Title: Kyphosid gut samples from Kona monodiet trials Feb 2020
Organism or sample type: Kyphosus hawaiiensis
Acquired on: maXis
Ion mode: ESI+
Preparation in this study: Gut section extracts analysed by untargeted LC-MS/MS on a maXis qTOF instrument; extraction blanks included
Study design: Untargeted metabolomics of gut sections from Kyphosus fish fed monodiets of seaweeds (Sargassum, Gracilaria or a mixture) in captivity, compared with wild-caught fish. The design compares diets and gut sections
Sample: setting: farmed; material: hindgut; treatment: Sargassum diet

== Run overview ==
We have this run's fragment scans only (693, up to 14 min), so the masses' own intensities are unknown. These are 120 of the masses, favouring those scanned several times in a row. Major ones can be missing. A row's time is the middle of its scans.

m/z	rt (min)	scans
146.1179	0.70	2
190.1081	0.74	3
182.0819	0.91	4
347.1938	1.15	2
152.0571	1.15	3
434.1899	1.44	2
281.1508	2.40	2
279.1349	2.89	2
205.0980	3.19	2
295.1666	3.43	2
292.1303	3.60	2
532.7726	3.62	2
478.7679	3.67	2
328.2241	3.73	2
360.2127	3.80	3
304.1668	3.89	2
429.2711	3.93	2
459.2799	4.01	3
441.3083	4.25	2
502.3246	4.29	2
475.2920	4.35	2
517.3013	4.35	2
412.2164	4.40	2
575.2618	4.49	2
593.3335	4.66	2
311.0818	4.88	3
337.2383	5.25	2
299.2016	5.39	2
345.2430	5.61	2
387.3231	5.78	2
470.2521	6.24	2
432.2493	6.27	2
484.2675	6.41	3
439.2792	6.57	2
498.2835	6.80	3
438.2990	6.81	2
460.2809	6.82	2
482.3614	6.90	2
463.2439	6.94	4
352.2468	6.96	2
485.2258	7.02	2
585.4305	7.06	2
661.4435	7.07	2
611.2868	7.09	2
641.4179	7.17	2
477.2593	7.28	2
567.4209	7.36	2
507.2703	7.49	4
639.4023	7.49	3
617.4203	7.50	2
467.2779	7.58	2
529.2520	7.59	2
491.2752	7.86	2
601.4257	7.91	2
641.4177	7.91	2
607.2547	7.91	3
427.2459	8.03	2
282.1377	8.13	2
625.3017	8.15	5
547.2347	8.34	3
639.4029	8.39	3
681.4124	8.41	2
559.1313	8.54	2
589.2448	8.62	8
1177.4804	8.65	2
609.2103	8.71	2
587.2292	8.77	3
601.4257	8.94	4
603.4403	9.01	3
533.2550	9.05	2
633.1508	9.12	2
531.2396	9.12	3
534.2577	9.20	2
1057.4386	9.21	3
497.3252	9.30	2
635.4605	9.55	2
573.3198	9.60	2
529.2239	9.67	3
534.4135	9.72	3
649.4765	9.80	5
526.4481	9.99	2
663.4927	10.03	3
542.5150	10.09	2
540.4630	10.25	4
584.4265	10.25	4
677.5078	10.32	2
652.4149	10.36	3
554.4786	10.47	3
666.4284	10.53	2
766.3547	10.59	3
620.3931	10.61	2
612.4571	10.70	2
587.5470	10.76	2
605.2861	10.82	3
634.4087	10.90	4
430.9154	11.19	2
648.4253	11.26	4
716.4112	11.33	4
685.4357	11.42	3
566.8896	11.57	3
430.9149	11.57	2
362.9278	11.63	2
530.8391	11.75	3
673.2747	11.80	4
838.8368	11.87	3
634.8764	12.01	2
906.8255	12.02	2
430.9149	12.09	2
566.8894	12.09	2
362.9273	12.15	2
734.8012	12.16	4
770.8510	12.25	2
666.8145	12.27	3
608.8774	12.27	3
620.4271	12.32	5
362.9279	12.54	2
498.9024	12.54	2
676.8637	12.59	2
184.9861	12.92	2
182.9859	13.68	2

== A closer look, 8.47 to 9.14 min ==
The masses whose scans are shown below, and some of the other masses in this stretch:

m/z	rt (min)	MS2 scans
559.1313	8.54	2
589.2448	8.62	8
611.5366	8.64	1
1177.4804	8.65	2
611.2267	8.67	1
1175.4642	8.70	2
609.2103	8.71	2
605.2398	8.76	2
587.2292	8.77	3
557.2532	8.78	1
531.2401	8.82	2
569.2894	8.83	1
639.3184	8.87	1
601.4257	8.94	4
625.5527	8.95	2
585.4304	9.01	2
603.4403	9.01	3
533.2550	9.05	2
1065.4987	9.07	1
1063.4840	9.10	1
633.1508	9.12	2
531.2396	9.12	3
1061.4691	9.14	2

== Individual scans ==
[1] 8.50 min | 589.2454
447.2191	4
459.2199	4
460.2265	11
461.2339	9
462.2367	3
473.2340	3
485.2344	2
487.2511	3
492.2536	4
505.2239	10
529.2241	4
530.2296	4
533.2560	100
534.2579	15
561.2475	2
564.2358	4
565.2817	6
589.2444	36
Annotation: C35H33N4O5+; most likely C35H32N4O5 as [M+H]+. No structure assigned. (p = 0.80). Likely class: Tetrapyrroles and derivatives. This scan alone may not settle the call.
Chance of each structure for C35H32N4O5 [M+H]+: C=Cc1c(C)c2cc3nc(c4c5[nH]c(cc6nc(cc1[nH]2)C(C)=C6CC)c(C)c5C(=O)C4C(=O)OC)C(C=CC(=O)O)=C3C, p=28%; not listed, p=72%
Peak assignments: 460.2265: C32H30NO2+; 505.2239: C31H29N4O3+ (C4H4O2 lost); 529.2241: C33H29N4O3+ (C2H4O2 lost); 533.2560: C33H33N4O3+ (C2O2 lost); 589.2444: precursor

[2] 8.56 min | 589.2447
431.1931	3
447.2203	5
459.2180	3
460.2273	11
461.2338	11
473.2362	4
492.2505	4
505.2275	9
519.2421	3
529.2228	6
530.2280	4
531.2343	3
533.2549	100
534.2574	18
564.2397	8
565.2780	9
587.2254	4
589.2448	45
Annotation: C35H33N4O5+; most likely C35H32N4O5 as [M+H]+. No structure assigned. (p = 0.83). Likely class: Tetrapyrroles and derivatives. This scan alone may not settle the call.
Chance of each structure for C35H32N4O5 [M+H]+: C=Cc1c(C)c2cc3nc(c4c5[nH]c(cc6nc(cc1[nH]2)C(C)=C6CC)c(C)c5C(=O)C4C(=O)OC)C(C=CC(=O)O)=C3C, p=31%; not listed, p=69%
Peak assignments: 460.2273: C32H30NO2+; 529.2228: C33H29N4O3+ (C2H4O2 lost); 533.2549: C33H33N4O3+ (C2O2 lost); 589.2448: precursor

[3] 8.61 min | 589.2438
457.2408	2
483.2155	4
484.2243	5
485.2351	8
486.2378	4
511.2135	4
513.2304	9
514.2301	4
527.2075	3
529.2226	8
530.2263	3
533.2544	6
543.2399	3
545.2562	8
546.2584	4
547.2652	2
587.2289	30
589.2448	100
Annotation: Tentative composition C35H33N4O5+. (p = 0.58).
Chance of each structure for C35H32N4O5 [M+H]+: C=Cc1c(C)c2cc3nc(c4c5[nH]c(cc6nc(cc1[nH]2)C(C)=C6CC)c(C)c5C(=O)C4C(=O)OC)C(C=CC(=O)O)=C3C, p=47%; not listed, p=53%
Peak assignments: 484.2243: C29H30N3O4+; 485.2351: C32H29N4O+; 511.2135: C33H27N4O2+ (C2H6O3 lost); 513.2304: C33H29N4O2+ (C2H4O3 lost); 527.2075: C33H27N4O3+ (C2H6O2 lost); 529.2226: C33H29N4O3+ (C2H4O2 lost); 533.2544: C33H33N4O3+ (C2O2 lost); 543.2399: C34H31N4O3+ (CH2O2 lost); 545.2562: C34H33N4O3+ (CO2 lost); 589.2448: precursor

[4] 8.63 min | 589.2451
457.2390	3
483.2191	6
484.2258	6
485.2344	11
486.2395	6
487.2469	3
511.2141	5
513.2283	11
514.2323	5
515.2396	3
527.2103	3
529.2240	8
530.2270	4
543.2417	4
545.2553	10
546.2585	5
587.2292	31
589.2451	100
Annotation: Tentative composition C35H33N4O5+. (p = 0.58).
Chance of each structure for C35H32N4O5 [M+H]+: C=Cc1c(C)c2cc3nc(c4c5[nH]c(cc6nc(cc1[nH]2)C(C)=C6CC)c(C)c5C(=O)C4C(=O)OC)C(C=CC(=O)O)=C3C, p=47%; not listed, p=53%
Peak assignments: 484.2258: C34H30NO2+; 511.2141: C33H27N4O2+ (C2H6O3 lost); 513.2283: C33H29N4O2+ (C2H4O3 lost); 527.2103: C33H27N4O3+ (C2H6O2 lost); 529.2240: C33H29N4O3+ (C2H4O2 lost); 543.2417: C34H31N4O3+ (CH2O2 lost); 545.2553: C34H33N4O3+ (CO2 lost); 589.2451: precursor

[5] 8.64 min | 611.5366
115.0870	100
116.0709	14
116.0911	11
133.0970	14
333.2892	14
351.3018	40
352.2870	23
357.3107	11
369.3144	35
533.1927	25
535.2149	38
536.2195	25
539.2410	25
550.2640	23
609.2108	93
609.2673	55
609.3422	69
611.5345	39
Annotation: [M+H]+ of C36H70N2O5; probably NAOrn 15:0/16:0, CCCCCCCCCCCCCCC(=O)OC(CCCCCCCC)CCCCCCC(=O)NC(CCCN)C(=O)O or a near isomer.

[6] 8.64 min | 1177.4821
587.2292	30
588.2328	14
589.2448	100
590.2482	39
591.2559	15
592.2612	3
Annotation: Appears at about the same time as scan 1, and the two masses fit one molecule, C35H32N4O5, as [M+H]+ there and [2M+H]+ here. So this ion is probably C70H65N8O10+.

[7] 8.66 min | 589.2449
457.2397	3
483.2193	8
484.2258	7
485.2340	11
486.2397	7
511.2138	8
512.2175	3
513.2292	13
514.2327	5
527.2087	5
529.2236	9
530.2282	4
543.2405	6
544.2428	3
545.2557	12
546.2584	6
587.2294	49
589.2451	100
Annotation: Tentative composition C35H33N4O5+. (p = 0.58).
Chance of each structure for C35H32N4O5 [M+H]+: C=Cc1c(C)c2cc3nc(c4c5[nH]c(cc6nc(cc1[nH]2)C(C)=C6CC)c(C)c5C(=O)C4C(=O)OC)C(C=CC(=O)O)=C3C, p=47%; not listed, p=53%
Peak assignments: 483.2193: C32H27N4O+; 484.2258: C34H30NO2+; 511.2138: C33H27N4O2+ (C2H6O3 lost); 513.2292: C33H29N4O2+ (C2H4O3 lost); 527.2087: C33H27N4O3+ (C2H6O2 lost); 529.2236: C33H29N4O3+ (C2H4O2 lost); 543.2405: C34H31N4O3+ (CH2O2 lost); 545.2557: C34H33N4O3+ (CO2 lost); 589.2451: precursor

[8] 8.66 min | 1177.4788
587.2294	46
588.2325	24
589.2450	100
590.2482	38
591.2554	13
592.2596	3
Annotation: Elutes with scan 1, and together they fit one molecule, C35H32N4O5, as [M+H]+ there and [2M+H]+ here. The ion is then C70H65N8O10+.

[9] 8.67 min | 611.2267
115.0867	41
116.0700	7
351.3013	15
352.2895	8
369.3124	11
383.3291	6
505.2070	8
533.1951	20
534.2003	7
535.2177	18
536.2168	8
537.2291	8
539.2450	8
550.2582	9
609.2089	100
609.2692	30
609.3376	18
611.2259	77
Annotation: Comes out with scan 1, and the two masses fit one molecule, C35H32N4O5, as [M+H]+ there and [M+Na]+ here. Without that clue: Fragments with one fitting formula: 116.0700 C5H10NO2+, 115.0867 C5H11N2O+.

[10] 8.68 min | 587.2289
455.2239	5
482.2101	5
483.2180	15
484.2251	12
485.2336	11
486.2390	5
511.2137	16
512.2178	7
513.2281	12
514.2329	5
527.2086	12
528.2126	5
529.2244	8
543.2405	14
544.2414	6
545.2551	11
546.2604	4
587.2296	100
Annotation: Formula candidates: C34H35O9+, score 0.55. Top candidate: [M+H]+ of C34H34O9. If C34H35O9+: assigned product ions: 543.2405 C33H35O7+, 529.2244 C32H33O7+, 527.2086 C32H31O7+, 513.2281 C32H33O6+, 511.2137 C32H31O6+, 485.2336 C31H33O5+, 483.2180 C31H31O5+, 455.2239 C30H31O4+. Precursor loses C2H2O3 to 513.2281.

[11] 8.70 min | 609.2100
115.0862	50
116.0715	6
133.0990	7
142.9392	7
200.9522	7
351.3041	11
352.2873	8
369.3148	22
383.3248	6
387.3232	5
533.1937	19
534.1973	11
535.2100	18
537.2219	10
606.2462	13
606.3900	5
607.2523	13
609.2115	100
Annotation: Fragments with one fitting formula: 116.0715 C5H10NO2+, 115.0862 C5H11N2O+.

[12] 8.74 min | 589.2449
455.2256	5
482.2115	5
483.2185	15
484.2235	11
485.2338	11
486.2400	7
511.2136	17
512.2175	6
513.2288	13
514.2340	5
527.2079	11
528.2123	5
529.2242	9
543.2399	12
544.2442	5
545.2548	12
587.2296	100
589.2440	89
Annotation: Tentative composition C35H33N4O5+. (p = 0.58).
Chance of each structure for C35H32N4O5 [M+H]+: C=Cc1c(C)c2cc3nc(c4c5[nH]c(cc6nc(cc1[nH]2)C(C)=C6CC)c(C)c5C(=O)C4C(=O)OC)C(C=CC(=O)O)=C3C, p=47%; not listed, p=53%
Peak assignments: 482.2115: C34H28NO2+; 484.2235: C29H30N3O4+; 511.2136: C33H27N4O2+ (C2H6O3 lost); 513.2288: C33H29N4O2+ (C2H4O3 lost); 527.2079: C33H27N4O3+ (C2H6O2 lost); 529.2242: C33H29N4O3+ (C2H4O2 lost); 543.2399: C34H31N4O3+ (CH2O2 lost); 545.2548: C34H33N4O3+ (CO2 lost); 589.2440: precursor

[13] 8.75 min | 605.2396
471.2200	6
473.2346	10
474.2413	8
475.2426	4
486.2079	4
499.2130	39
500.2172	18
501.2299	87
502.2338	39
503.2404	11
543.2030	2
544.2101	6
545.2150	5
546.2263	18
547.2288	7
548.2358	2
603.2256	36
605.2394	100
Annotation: Tentative composition C35H33N4O6+. (p = 0.54). Likely class: Tetrapyrroles and derivatives.
Chance of each structure for C35H32N4O6 [M+H]+: C=Cc1c(C)c2cc3nc(c4c5[nH]c(cc6nc(cc1[nH]2)C(C)=C6CC)c(C)c5C(=O)C4(O)C(=O)OC)C(C=CC(=O)O)=C3C, p=42%; not listed, p=58%
Peak assignments: 486.2079: C33H28NO3+; 605.2394: precursor

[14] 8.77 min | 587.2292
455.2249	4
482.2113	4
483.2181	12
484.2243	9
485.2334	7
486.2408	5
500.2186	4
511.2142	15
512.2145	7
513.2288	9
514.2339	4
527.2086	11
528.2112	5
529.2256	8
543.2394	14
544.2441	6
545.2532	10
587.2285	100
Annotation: Precursor loses CO2 to 543.2394, C2H2O3 to 513.2288.

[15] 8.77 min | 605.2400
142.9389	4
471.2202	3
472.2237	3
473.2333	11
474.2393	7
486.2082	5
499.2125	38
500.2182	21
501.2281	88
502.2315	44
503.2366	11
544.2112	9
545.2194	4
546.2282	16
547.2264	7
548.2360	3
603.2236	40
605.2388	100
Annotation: Tentative composition C35H33N4O6+. (p = 0.54). Likely class: Tetrapyrroles and derivatives.
Chance of each structure for C35H32N4O6 [M+H]+: C=Cc1c(C)c2cc3nc(c4c5[nH]c(cc6nc(cc1[nH]2)C(C)=C6CC)c(C)c5C(=O)C4(O)C(=O)OC)C(C=CC(=O)O)=C3C, p=42%; not listed, p=58%
Peak assignments: 486.2082: C33H28NO3+; 500.2182: C29H30N3O5+; 545.2194: C33H29N4O4+ (C2H4O2 lost); 605.2388: precursor

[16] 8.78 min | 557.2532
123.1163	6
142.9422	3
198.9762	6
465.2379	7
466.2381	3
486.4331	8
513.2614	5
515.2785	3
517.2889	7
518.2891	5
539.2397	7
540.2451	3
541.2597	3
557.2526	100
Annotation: Tentative composition C32H38NaO7+. This scan alone may not settle the call.

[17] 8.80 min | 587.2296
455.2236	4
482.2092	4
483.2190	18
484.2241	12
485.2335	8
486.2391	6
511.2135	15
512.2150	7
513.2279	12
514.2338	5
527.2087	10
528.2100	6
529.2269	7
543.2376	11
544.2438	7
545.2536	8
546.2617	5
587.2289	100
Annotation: Precursor loses CO2 to 543.2376, C2H4O2 to 527.2087, C2H2O3 to 513.2279.

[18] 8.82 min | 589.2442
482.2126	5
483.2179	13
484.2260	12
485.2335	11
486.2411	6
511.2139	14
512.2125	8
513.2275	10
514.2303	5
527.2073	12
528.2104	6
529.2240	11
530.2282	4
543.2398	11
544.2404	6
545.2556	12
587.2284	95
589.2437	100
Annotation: Tentative composition C35H33N4O5+. (p = 0.58).
Chance of each structure for C35H32N4O5 [M+H]+: C=Cc1c(C)c2cc3nc(c4c5[nH]c(cc6nc(cc1[nH]2)C(C)=C6CC)c(C)c5C(=O)C4C(=O)OC)C(C=CC(=O)O)=C3C, p=47%; not listed, p=53%
Peak assignments: 482.2126: C34H28NO2+; 484.2260: C34H30NO2+; 511.2139: C33H27N4O2+ (C2H6O3 lost); 513.2275: C33H29N4O2+ (C2H4O3 lost); 527.2073: C33H27N4O3+ (C2H6O2 lost); 529.2240: C33H29N4O3+ (C2H4O2 lost); 543.2398: C34H31N4O3+ (CH2O2 lost); 545.2556: C34H33N4O3+ (CO2 lost); 589.2437: precursor

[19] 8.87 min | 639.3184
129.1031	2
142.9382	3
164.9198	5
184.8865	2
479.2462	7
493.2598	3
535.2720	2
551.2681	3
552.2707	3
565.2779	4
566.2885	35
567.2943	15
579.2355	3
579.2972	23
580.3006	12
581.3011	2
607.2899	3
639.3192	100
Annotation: Precursor loses C2H4O2 to 579.2972. Fragments with one fitting formula: 129.1031 C6H13N2O+.

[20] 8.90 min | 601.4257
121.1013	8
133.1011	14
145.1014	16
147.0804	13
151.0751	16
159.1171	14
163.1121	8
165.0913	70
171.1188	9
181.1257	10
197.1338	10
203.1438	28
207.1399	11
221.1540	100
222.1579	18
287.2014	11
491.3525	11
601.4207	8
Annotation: Ion formula C40H57O4+; adduct and structure open. (p = 1.00).
Peak assignments: 121.1013: C9H13+; 133.1011: C10H13+; 145.1014: C11H13+; 147.0804: C10H11O+; 151.0751: C9H11O2+; 159.1171: C12H15+; 163.1121: C11H15O+; 165.0913: C10H13O2+; 203.1438: C14H19O+; 221.1540: C14H21O2+; 287.2014: C19H27O2+; 491.3525: C33H47O3+; 601.4207: precursor

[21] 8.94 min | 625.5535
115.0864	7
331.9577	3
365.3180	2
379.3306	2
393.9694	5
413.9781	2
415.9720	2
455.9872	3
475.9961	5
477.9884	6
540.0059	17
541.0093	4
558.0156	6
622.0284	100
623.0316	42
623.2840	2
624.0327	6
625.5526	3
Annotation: Ion formula C37H73N2O5+; adduct and structure open. Some main peaks are unassigned, so the spectrum may be mixed.

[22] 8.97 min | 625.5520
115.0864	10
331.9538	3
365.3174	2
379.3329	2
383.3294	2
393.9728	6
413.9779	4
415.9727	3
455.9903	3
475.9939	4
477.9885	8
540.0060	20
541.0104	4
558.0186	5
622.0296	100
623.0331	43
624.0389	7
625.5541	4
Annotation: Ion formula C37H73N2O5+; adduct and structure open. Some main peaks are unassigned, so the spectrum may be mixed.

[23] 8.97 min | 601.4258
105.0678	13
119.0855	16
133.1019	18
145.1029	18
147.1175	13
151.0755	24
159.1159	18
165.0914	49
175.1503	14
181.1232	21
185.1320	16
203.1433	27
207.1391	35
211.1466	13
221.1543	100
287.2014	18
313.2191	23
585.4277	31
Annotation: Tentative composition C40H57O4+. (p = 0.55). Likely class: Prenol lipids.
Peak assignments: 119.0855: C9H11+; 133.1019: C10H13+; 147.1175: C11H15+; 151.0755: C9H11O2+; 159.1159: C12H15+; 165.0914: C10H13O2+; 181.1232: C11H17O2+; 185.1320: C14H17+; 203.1433: C14H19O+; 221.1543: C14H21O2+; 287.2014: C19H27O2+

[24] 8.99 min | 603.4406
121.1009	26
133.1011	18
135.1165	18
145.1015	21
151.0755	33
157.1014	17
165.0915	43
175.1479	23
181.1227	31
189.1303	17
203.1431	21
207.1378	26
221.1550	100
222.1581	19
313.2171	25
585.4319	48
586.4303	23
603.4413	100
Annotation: Tentative composition C40H59O4+. (p = 0.89).
Peak assignments: 121.1009: C9H13+; 133.1011: C10H13+; 135.1165: C10H15+; 145.1015: C11H13+; 151.0755: C9H11O2+; 157.1014: C12H13+; 165.0915: C10H13O2+; 175.1479: C13H19+; 181.1227: C11H17O2+; 203.1431: C14H19O+; 207.1378: C13H19O2+; 313.2171: C21H29O2+; 585.4319: C40H57O3+ (H2O lost); 603.4413: precursor

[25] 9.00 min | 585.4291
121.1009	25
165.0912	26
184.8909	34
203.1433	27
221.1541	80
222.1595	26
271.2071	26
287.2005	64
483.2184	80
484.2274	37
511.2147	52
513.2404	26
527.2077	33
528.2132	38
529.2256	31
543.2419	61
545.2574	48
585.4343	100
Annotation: Fragments with one fitting formula: 121.1009 C9H13+.

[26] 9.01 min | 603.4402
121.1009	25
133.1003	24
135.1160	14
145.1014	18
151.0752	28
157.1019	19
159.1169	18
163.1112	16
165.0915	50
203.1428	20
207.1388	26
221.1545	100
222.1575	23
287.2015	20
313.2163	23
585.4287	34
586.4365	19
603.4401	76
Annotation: Tentative composition C40H59O4+. (p = 0.89).
Peak assignments: 121.1009: C9H13+; 133.1003: C10H13+; 135.1160: C10H15+; 145.1014: C11H13+; 151.0752: C9H11O2+; 157.1019: C12H13+; 159.1169: C12H15+; 163.1112: C11H15O+; 165.0915: C10H13O2+; 203.1428: C14H19O+; 207.1388: C13H19O2+; 221.1545: C14H21O2+; 287.2015: C19H27O2+; 313.2163: C21H29O2+; 585.4287: C40H57O3+ (H2O lost); 586.4365: C40H58O3+•; 603.4401: precursor

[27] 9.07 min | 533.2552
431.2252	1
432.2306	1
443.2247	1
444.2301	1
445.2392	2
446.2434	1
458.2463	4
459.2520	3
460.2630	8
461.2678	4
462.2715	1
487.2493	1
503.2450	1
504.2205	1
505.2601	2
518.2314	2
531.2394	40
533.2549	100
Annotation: Formula candidates: C32H37O7+, score 0.88. If C32H37O7+: assigned ions: 505.2601 C31H37O6+, 461.2678 C30H37O4+, 459.2520 C30H35O4+.

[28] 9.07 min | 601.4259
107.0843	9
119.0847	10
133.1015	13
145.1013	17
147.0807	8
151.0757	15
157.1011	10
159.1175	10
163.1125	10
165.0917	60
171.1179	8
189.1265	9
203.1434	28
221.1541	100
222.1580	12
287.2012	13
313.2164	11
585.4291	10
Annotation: Ion formula C40H57O4+; adduct and structure open. (p = 1.00). Likely class: Prenol lipids.
Peak assignments: 119.0847: C9H11+; 133.1015: C10H13+; 145.1013: C11H13+; 147.0807: C10H11O+; 151.0757: C9H11O2+; 157.1011: C12H13+; 159.1175: C12H15+; 163.1125: C11H15O+; 165.0917: C10H13O2+; 189.1265: C13H17O+; 203.1434: C14H19O+; 221.1541: C14H21O2+; 287.2012: C19H27O2+; 313.2164: C21H29O2+

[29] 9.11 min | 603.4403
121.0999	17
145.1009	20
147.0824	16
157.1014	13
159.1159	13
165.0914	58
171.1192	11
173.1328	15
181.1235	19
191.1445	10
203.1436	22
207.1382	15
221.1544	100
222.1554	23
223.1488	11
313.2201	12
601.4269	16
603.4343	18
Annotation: Tentative composition C40H59O4+. This scan alone may not settle the call. (p = 0.78).
Peak assignments: 145.1009: C11H13+; 157.1014: C12H13+; 159.1159: C12H15+; 165.0914: C10H13O2+; 173.1328: C13H17+; 203.1436: C14H19O+; 207.1382: C13H19O2+; 221.1544: C14H21O2+; 223.1488: C17H19+

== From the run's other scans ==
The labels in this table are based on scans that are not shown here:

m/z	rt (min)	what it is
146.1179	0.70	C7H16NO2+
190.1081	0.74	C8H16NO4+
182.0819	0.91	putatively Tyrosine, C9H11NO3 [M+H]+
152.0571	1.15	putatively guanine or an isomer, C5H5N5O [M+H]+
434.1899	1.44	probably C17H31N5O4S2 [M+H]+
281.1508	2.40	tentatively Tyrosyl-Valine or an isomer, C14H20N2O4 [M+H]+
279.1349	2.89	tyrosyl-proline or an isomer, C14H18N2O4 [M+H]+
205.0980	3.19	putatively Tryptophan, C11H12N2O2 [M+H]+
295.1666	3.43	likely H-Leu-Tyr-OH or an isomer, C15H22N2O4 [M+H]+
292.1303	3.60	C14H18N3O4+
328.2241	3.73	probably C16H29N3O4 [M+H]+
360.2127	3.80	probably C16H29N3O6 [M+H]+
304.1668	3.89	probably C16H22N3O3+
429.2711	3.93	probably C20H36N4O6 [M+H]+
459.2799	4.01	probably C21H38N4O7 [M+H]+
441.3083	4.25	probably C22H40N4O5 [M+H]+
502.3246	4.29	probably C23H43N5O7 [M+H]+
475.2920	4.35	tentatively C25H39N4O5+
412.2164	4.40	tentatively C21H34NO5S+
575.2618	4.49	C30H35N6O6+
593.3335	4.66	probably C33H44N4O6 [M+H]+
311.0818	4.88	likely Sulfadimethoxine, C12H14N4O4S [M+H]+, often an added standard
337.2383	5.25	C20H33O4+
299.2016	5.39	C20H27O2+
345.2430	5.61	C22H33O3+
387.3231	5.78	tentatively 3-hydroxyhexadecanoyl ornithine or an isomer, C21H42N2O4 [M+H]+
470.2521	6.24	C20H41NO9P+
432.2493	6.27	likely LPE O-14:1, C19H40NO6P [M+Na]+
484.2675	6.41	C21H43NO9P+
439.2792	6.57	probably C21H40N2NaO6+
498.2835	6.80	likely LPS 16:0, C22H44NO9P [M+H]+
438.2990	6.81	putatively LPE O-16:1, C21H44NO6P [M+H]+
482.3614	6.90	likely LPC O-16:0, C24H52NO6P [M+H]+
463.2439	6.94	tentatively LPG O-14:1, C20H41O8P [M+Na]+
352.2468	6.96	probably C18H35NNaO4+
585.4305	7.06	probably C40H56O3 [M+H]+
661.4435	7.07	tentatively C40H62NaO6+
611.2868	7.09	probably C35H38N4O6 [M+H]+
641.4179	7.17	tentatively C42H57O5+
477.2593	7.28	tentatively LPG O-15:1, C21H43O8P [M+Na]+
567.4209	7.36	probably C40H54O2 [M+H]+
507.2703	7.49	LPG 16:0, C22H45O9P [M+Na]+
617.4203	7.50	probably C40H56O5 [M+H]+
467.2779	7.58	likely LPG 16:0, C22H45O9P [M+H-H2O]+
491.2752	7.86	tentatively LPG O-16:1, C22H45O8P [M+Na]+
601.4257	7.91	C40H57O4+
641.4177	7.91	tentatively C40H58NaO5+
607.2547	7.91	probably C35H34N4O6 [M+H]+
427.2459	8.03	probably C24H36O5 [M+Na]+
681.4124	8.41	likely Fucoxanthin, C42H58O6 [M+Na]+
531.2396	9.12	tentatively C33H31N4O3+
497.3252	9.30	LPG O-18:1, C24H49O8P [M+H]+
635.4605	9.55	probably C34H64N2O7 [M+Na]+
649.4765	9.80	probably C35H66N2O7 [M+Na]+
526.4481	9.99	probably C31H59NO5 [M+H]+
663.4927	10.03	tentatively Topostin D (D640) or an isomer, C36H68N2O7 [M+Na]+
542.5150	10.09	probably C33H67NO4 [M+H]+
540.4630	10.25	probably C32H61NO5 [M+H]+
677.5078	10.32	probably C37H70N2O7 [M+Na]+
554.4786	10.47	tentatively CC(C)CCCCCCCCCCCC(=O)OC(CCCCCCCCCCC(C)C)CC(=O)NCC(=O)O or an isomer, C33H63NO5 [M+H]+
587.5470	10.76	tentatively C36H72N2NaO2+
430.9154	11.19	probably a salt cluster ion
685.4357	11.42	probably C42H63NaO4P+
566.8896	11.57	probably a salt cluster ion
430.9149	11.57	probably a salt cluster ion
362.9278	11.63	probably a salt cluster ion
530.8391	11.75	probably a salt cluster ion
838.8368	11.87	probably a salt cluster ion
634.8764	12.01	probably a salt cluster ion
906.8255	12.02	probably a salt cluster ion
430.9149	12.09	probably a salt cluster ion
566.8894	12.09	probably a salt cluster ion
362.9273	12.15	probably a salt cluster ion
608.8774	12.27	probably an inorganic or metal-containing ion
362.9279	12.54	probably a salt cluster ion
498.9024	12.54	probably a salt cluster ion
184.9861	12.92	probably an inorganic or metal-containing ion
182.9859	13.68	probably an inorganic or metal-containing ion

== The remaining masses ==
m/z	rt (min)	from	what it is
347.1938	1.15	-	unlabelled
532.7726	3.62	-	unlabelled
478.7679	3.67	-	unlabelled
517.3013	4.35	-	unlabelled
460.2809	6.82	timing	probably [M+Na]+ of the molecule that gives 438.2990 (putatively LPE O-16:1)
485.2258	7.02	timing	probably [M+2Na-H]+ of the molecule that gives 463.2439 (tentatively LPG O-14:1)
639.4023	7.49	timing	probably [M+Na]+ of the molecule that gives 617.4203 (C40H56O5)
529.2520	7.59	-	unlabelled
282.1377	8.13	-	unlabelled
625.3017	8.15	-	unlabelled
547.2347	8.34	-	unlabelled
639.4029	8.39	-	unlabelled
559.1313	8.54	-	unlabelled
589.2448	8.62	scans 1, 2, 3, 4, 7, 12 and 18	probably C35H32N4O5 [M+H]+
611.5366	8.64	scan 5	likely NAOrn 15:0/16:0 or an isomer, C36H70N2O5 [M+H]+
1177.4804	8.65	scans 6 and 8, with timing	probably [2M+H]+ of the molecule that gives 589.2448 (C35H32N4O5)
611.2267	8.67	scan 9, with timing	probably [M+Na]+ of the molecule that gives 589.2448 (C35H32N4O5)
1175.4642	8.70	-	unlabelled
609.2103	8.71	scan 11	unlabelled
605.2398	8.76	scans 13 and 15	tentatively C35H33N4O6+
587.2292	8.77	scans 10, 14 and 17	unlabelled
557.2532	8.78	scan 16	tentatively C32H38NaO7+
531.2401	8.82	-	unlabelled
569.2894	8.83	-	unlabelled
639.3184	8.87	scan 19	unlabelled
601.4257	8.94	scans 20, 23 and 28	C40H57O4+
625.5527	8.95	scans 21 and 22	probably C37H73N2O5+ (the spectrum may be mixed)
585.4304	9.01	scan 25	unlabelled
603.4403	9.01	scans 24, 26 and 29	tentatively C40H59O4+
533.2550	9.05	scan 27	unlabelled
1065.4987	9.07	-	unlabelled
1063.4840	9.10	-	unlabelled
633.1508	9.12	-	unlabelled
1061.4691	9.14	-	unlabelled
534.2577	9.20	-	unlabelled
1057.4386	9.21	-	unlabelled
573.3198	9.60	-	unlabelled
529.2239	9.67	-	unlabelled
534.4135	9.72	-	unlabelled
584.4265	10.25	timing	probably [M+2Na-H]+ of the molecule that gives 540.4630 (C32H61NO5)
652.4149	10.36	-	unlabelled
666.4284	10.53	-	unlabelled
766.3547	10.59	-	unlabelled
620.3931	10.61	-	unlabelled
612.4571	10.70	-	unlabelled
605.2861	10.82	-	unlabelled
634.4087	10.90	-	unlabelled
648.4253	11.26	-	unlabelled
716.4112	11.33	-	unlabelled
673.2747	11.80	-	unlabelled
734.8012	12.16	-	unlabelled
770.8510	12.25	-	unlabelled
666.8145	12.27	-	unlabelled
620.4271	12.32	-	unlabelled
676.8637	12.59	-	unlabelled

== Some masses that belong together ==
- At 6.81 min, 2 masses probably come from one molecule, putatively LPE O-16:1 (C21H44NO6P): 438.2990 [M+H]+ and 460.2809 [M+Na]+.
- At 6.94 min, 2 masses probably come from one molecule, tentatively LPG O-14:1 (C20H41O8P): 463.2439 [M+Na]+ and 485.2258 [M+2Na-H]+.
- At 7.50 min, 2 masses probably come from one molecule, C40H56O5: 617.4203 [M+H]+ and 639.4023 [M+Na]+.
- At 8.62 min, 3 masses probably come from one molecule, C35H32N4O5: 589.2448 [M+H]+, 611.2267 [M+Na]+ and 1177.4804 [2M+H]+.
- At 10.25 min, 2 masses probably come from one molecule, C32H61NO5: 540.4630 [M+H]+ and 584.4265 [M+2Na-H]+.